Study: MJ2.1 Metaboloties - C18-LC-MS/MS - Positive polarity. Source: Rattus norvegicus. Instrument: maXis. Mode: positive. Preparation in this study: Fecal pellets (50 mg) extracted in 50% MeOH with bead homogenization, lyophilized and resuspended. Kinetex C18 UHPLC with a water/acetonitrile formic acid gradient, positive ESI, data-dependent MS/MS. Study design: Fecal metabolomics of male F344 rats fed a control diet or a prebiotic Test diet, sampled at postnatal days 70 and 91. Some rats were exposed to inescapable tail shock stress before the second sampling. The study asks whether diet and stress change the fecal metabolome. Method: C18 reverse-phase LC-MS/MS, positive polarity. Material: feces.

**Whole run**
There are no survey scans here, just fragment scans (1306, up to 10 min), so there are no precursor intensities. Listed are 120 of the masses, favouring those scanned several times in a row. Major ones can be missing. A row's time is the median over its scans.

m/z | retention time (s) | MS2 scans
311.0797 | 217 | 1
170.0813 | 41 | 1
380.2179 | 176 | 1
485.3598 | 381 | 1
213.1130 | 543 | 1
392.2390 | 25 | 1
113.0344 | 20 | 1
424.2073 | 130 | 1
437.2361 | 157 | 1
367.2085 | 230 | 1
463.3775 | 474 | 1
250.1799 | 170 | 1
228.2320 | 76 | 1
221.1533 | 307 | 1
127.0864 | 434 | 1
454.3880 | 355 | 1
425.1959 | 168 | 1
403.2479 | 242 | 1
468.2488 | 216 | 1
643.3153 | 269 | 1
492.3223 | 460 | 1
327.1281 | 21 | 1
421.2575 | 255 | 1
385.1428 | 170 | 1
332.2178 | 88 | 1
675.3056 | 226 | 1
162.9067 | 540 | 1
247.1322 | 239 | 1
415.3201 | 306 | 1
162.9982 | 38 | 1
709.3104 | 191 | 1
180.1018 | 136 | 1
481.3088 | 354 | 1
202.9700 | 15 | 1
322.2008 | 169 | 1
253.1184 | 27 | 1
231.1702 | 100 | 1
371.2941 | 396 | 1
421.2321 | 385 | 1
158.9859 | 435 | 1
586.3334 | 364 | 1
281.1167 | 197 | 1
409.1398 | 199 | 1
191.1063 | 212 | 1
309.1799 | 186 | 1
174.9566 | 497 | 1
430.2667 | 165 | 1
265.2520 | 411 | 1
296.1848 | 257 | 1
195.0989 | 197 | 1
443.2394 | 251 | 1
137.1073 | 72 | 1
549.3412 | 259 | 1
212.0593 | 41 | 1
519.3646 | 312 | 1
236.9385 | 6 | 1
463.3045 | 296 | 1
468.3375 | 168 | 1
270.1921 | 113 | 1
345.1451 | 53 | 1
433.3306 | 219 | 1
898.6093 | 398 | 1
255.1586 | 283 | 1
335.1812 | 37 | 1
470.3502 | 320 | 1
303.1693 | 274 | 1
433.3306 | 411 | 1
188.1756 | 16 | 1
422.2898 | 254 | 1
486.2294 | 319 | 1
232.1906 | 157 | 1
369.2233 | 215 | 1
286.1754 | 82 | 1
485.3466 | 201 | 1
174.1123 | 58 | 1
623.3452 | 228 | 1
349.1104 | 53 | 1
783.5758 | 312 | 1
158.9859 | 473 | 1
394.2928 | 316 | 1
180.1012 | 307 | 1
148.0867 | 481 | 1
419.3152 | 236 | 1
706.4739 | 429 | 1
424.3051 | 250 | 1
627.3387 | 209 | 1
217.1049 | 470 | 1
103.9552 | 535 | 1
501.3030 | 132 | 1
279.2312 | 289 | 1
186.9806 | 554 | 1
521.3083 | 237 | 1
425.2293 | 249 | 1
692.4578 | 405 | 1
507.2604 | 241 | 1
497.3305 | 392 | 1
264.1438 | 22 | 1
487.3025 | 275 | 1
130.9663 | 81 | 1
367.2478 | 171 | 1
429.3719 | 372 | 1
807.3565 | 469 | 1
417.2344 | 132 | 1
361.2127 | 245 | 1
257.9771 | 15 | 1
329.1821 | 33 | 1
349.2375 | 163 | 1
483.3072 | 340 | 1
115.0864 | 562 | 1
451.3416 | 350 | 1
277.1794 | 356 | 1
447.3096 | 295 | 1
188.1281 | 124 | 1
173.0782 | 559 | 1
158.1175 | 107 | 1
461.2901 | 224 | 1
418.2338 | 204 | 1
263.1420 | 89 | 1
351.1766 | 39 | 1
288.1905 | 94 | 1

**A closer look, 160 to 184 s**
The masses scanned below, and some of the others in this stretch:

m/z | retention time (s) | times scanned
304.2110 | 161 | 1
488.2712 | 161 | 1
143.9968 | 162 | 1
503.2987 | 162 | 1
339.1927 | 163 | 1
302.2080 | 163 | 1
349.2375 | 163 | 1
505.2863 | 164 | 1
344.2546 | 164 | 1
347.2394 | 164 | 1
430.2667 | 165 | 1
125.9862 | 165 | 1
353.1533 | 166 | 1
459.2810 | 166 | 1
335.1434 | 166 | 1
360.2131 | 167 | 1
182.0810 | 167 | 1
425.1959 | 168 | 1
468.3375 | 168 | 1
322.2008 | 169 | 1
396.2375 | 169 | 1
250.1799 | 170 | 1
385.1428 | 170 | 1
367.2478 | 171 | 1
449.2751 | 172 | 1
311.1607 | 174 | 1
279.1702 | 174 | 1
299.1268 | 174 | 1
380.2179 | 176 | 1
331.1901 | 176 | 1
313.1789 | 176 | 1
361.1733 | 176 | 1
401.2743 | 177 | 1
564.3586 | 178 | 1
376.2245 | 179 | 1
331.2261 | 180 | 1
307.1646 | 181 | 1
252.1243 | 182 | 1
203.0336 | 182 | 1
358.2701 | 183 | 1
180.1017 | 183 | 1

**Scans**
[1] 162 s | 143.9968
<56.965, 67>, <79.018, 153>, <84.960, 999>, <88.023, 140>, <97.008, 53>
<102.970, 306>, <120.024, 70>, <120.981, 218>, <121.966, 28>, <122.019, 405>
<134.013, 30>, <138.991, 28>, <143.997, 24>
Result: Reads as inorganic or metal-containing ion. This scan alone may not settle the call. (p = 0.78)

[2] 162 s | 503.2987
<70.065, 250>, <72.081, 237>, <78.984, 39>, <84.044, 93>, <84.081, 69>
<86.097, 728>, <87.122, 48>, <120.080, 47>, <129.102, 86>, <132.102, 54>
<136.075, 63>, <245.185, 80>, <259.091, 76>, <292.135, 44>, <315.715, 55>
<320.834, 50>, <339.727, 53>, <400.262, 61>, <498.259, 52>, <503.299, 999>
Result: By mass alone: 136.075 C8H10NO+, 132.102 C6H14NO2+, 129.102 C6H13N2O+, 120.080 C8H10N+, 86.097 C5H12N+, 84.081 C5H10N+, 84.044 C4H6NO+, 72.081 C4H10N+, 70.065 C4H8N+. Possible markers: 86.097 (leucine or isoleucine immonium), 70.065 (proline immonium).

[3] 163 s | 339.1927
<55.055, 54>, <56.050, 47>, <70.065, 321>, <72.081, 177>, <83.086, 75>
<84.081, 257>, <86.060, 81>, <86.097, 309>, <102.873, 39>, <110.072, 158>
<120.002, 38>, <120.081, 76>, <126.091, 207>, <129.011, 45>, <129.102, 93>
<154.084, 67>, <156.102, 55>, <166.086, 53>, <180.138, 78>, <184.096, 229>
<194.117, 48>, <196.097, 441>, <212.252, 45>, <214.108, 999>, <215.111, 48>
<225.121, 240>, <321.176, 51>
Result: Best ion formula, uncertain: C17H27N2O5+. Another ion of the same compound would help confirm this. (p = 0.52).
Assigned peaks:
  m/z 55.055 C4H7+
  m/z 56.050 C3H6N+
  m/z 70.065 C4H8N+
  m/z 72.081 C4H10N+
  m/z 83.086 C6H11+
  m/z 84.081 C5H10N+
  m/z 86.060 C4H8NO+
  m/z 86.097 C5H12N+
  m/z 120.081 C8H10N+
  m/z 126.091 C7H12NO+
  m/z 129.102 C6H13N2O+
  m/z 156.102 C8H14NO2+
  m/z 166.086 C9H12NO2+
  m/z 180.138 C11H18NO+
  m/z 184.096 C9H14NO3+
  m/z 194.117 C11H16NO2+
  m/z 196.097 C10H14NO3+
  m/z 214.108 C10H16NO4+

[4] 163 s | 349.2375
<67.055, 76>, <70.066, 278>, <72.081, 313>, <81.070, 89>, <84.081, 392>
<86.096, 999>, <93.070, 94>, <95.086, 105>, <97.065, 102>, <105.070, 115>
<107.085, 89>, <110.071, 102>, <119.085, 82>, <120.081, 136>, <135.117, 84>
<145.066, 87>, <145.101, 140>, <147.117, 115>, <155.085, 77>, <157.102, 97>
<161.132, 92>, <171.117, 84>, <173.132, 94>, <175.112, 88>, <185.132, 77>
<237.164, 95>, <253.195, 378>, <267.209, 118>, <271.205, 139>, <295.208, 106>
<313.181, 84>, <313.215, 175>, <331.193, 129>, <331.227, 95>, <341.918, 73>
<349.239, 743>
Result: By mass alone: 173.132 C13H17+, 171.117 C13H15+, 161.132 C12H17+, 157.102 C12H13+, 147.117 C11H15+, 145.101 C11H13+, 135.117 C10H15+, 120.081 C8H10N+, 119.085 C9H11+, 110.071 C5H8N3+, 107.085 C8H11+, 105.070 C8H9+, 97.065 C6H9O+, 95.086 C7H11+, 93.070 C7H9+, 86.096 C5H12N+, 84.081 C5H10N+, 81.070 C6H9+, 72.081 C4H10N+, 70.066 C4H8N+, 67.055 C5H7+. Possible markers: 86.096 (leucine or isoleucine immonium), 84.081 (lysine or pipecolate immonium), 70.066 (proline immonium).

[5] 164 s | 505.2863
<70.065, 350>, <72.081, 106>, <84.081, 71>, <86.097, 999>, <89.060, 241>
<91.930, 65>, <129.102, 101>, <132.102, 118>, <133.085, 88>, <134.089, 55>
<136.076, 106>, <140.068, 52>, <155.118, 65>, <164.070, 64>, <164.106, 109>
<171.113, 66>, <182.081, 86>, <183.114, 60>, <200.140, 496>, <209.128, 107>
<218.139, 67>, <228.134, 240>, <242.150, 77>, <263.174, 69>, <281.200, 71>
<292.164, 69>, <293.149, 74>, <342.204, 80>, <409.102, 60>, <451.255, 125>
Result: Neutral losses: 3 H2O to 451.255. By mass alone: 171.113 C8H15N2O2+, 155.118 C8H15N2O+, 136.076 C8H10NO+, 132.102 C6H14NO2+, 89.060 C4H9O2+, 86.097 C5H12N+, 84.081 C5H10N+, 72.081 C4H10N+, 70.065 C4H8N+. Possible markers: 89.060 (polyethylene glycol unit), 86.097 (leucine or isoleucine immonium), 70.065 (proline immonium). Ranked ion formulas (unconfirmed): C22H41N4O9+ 0.15.

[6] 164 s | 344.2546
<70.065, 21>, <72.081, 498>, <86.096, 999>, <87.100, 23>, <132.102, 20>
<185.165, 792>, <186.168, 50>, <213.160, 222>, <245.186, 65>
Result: Likely formula C17H33N3O4 ([M+H]+, ion C17H34N3O4+). (p = 0.99). Likely class: Polypeptides.
Assigned peaks:
  m/z 72.081 C4H10N+
  m/z 86.096 C5H12N+
  m/z 185.165 C10H21N2O+
  m/z 213.160 C11H21N2O2+
  m/z 245.186 C12H25N2O3+ loss of C5H9NO
Ranked candidates for C17H33N3O4 [M+H]+:
  Val-Ile-Ile, CCC(C)C(NC(=O)C(NC(=O)C(N)C(C)C)C(C)CC)C(=O)O, p=0.06
  Val-Ile-Leu, CCC(C)C(NC(=O)C(N)C(C)C)C(=O)NC(CC(C)C)C(=O)O, p=0.04
  Val-Leu-Ile, CCC(C)C(NC(=O)C(CC(C)C)NC(=O)C(N)C(C)C)C(=O)O, p=0.03
  other, p=0.87

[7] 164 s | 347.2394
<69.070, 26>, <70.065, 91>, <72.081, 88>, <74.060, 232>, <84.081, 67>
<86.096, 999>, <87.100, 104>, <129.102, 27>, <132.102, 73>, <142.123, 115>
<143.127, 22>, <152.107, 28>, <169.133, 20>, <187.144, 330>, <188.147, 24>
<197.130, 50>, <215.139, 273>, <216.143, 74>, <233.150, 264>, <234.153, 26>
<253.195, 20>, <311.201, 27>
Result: By mass alone: 142.123 C8H16NO+, 132.102 C6H14NO2+, 86.096 C5H12N+, 84.081 C5H10N+, 74.060 C3H8NO+, 72.081 C4H10N+, 70.065 C4H8N+. Possible markers: 86.096 (leucine or isoleucine immonium).

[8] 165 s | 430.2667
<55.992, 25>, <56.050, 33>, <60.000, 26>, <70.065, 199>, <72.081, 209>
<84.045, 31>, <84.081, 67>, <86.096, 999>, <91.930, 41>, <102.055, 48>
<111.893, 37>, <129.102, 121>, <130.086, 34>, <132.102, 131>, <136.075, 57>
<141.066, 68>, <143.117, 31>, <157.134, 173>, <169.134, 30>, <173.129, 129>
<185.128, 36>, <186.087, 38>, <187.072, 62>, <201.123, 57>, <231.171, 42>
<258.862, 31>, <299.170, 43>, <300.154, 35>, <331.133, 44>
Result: Likely formula C19H35N5O6 ([M+H]+, ion C19H36N5O6+). (p = 0.74).
Assigned peaks:
  m/z 70.065 C4H8N+
  m/z 72.081 C4H10N+
  m/z 84.081 C5H10N+
  m/z 86.096 C5H12N+
  m/z 102.055 C4H8NO2+
  m/z 129.102 C6H13N2O+
  m/z 132.102 C6H14NO2+
  m/z 136.075 C8H10NO+
  m/z 141.066 C6H9N2O2+
  m/z 157.134 C8H17N2O+
  m/z 173.129 C8H17N2O2+
  m/z 187.072 C7H11N2O4+
  m/z 201.123 C9H17N2O3+
  m/z 231.171 C11H23N2O3+
  m/z 299.170 C13H23N4O4+

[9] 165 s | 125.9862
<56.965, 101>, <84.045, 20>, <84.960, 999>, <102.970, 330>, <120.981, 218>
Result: Probably not a sample metabolite as such: calcium adduct ion, CaC3H4NO2+. (p = 0.65)

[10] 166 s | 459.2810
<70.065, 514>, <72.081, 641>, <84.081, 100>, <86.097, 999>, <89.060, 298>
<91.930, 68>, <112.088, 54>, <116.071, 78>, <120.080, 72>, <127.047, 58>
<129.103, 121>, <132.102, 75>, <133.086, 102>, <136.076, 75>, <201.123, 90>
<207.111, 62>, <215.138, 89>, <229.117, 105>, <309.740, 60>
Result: By mass alone: 136.076 C8H10NO+, 133.086 C6H13O3+, 132.102 C6H14NO2+, 129.103 C6H13N2O+, 120.080 C8H10N+, 116.071 C5H10NO2+, 89.060 C4H9O2+, 86.097 C5H12N+, 84.081 C5H10N+, 72.081 C4H10N+, 70.065 C4H8N+. Possible markers: 89.060 (polyethylene glycol unit), 86.097 (leucine or isoleucine immonium), 70.065 (proline immonium).

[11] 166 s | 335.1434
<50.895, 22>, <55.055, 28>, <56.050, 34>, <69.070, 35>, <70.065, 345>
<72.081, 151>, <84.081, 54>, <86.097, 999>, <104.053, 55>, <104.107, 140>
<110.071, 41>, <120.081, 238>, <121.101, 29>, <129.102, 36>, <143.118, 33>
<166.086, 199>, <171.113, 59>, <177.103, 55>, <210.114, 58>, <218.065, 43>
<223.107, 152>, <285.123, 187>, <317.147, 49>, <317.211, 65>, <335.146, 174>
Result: By mass alone: 171.113 C8H15N2O2+, 120.081 C8H10N+, 104.107 C5H14NO+, 86.097 C5H12N+, 84.081 C5H10N+, 72.081 C4H10N+, 70.065 C4H8N+. Possible markers: 120.081 (phenylalanine immonium), 86.097 (leucine or isoleucine immonium), 70.065 (proline immonium).

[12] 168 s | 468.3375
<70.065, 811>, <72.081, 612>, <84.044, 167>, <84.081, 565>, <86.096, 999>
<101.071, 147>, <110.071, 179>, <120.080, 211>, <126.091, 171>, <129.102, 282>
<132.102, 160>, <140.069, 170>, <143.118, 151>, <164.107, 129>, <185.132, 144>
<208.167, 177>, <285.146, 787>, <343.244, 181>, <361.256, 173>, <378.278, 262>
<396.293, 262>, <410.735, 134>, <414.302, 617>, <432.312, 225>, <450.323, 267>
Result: By mass alone: 164.107 C10H14NO+, 143.118 C7H15N2O+, 132.102 C6H14NO2+, 126.091 C7H12NO+, 120.080 C8H10N+, 110.071 C5H8N3+, 101.071 C4H9N2O+, 86.096 C5H12N+, 84.081 C5H10N+, 84.044 C4H6NO+, 72.081 C4H10N+, 70.065 C4H8N+. Possible markers: 120.080 (phenylalanine immonium), 110.071 (histidine immonium), 86.096 (leucine or isoleucine immonium).

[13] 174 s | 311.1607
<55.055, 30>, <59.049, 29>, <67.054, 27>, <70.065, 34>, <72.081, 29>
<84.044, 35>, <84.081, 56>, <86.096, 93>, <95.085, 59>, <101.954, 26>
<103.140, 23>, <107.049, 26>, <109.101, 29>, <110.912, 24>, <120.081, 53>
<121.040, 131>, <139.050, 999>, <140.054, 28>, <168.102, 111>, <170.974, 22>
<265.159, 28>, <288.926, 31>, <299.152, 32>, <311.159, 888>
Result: Ranked ion formulas (unconfirmed): C15H23N2O5+ 0.53. Top candidate: [M+H]+ of C15H22N2O5. If C15H23N2O5+: fragment formulas: 168.102 C9H14NO2+, 139.050 C6H7N2O2+, 121.040 C6H5N2O+, 120.081 C8H10N+, 95.085 C7H11+, 86.096 C5H12N+, 84.081 C5H10N+.

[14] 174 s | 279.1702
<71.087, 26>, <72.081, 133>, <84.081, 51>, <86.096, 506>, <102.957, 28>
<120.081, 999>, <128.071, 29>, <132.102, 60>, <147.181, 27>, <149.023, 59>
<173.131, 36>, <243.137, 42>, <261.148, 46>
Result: Tentatively H-Phe-Leu-OH, CC(C)CC(NC(=O)C(N)Cc1ccccc1)C(=O)O or a related isomer (C15H22N2O3, [M+H]+). (p = 0.53). Likely class: Carboxylic acids and derivatives.
Assigned peaks:
  m/z 72.081 C4H10N+
  m/z 84.081 C5H10N+
  m/z 86.096 C5H12N+
  m/z 120.081 C8H10N+
  m/z 132.102 C6H14NO2+
  m/z 149.023 C8H5O3+

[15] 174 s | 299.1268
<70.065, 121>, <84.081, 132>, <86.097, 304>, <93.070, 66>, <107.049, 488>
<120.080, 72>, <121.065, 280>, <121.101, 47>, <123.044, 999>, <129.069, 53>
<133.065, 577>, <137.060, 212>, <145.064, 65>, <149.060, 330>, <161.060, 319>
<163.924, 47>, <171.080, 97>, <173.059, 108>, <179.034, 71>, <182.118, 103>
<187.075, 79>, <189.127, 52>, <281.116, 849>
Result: Neutral losses: H2O to 281.116. Ranked ion formulas (unconfirmed): C13H20ClN4O2+ 0.61. Top candidate: [M+H]+ of C13H19ClN4O2. If C13H20ClN4O2+: peaks explained: 281.116 C13H18ClN4O+, 187.075 C7H12ClN4+, 182.118 C10H16NO2+, 179.034 C4H8ClN4O2+, 173.059 C6H10ClN4+, 145.064 C10H9O+, 133.065 C9H9O+, 129.069 C10H9+, 121.101 C9H13+, 121.065 C8H9O+, 120.080 C8H10N+, 107.049 C7H7O+, 93.070 C7H9+, 86.097 C5H12N+, 84.081 C5H10N+, 70.065 C4H8N+.

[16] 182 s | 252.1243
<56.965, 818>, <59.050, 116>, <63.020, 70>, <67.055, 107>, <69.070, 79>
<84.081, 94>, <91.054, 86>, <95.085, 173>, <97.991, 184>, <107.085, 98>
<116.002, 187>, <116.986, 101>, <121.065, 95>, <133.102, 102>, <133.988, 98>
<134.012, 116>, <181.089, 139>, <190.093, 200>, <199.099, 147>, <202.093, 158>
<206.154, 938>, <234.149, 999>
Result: By mass alone: 133.102 C10H13+, 121.065 C8H9O+, 107.085 C8H11+, 95.085 C7H11+, 91.054 C7H7+, 84.081 C5H10N+, 69.070 C5H9+, 67.055 C5H7+, 59.050 C3H7O+.

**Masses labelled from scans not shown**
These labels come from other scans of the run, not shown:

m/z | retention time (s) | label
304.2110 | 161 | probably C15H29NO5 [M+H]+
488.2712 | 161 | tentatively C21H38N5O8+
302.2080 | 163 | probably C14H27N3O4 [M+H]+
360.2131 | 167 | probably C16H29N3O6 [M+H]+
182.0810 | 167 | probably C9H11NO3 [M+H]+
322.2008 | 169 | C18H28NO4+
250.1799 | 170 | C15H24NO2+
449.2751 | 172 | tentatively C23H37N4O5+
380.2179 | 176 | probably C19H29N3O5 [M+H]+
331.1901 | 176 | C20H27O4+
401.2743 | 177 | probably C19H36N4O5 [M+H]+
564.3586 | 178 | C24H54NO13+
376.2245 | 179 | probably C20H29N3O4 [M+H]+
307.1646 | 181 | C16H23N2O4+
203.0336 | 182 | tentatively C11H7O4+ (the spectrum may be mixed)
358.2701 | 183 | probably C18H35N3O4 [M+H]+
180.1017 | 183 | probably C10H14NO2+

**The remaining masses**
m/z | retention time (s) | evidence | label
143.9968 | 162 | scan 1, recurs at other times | probably an inorganic or metal-containing ion (perhaps background, or a peak's tail)
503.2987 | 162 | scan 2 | no label
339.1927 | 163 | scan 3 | tentatively C17H27N2O5+
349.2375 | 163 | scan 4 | no label
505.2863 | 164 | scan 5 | no label
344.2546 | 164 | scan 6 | probably C17H33N3O4 [M+H]+
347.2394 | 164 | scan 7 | no label
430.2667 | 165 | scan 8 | probably C19H35N5O6 [M+H]+
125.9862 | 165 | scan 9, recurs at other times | probably a calcium adduct ion (perhaps background, or a peak's tail)
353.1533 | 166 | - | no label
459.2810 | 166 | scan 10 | no label
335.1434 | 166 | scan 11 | no label
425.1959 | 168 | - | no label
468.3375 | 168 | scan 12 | no label
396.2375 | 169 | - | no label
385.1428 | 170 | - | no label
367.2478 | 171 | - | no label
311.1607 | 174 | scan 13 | no label
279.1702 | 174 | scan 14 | tentatively H-Phe-Leu-OH or an isomer, C15H22N2O3 [M+H]+
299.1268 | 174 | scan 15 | no label
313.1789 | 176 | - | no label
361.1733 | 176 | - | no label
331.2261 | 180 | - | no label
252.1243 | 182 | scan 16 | no label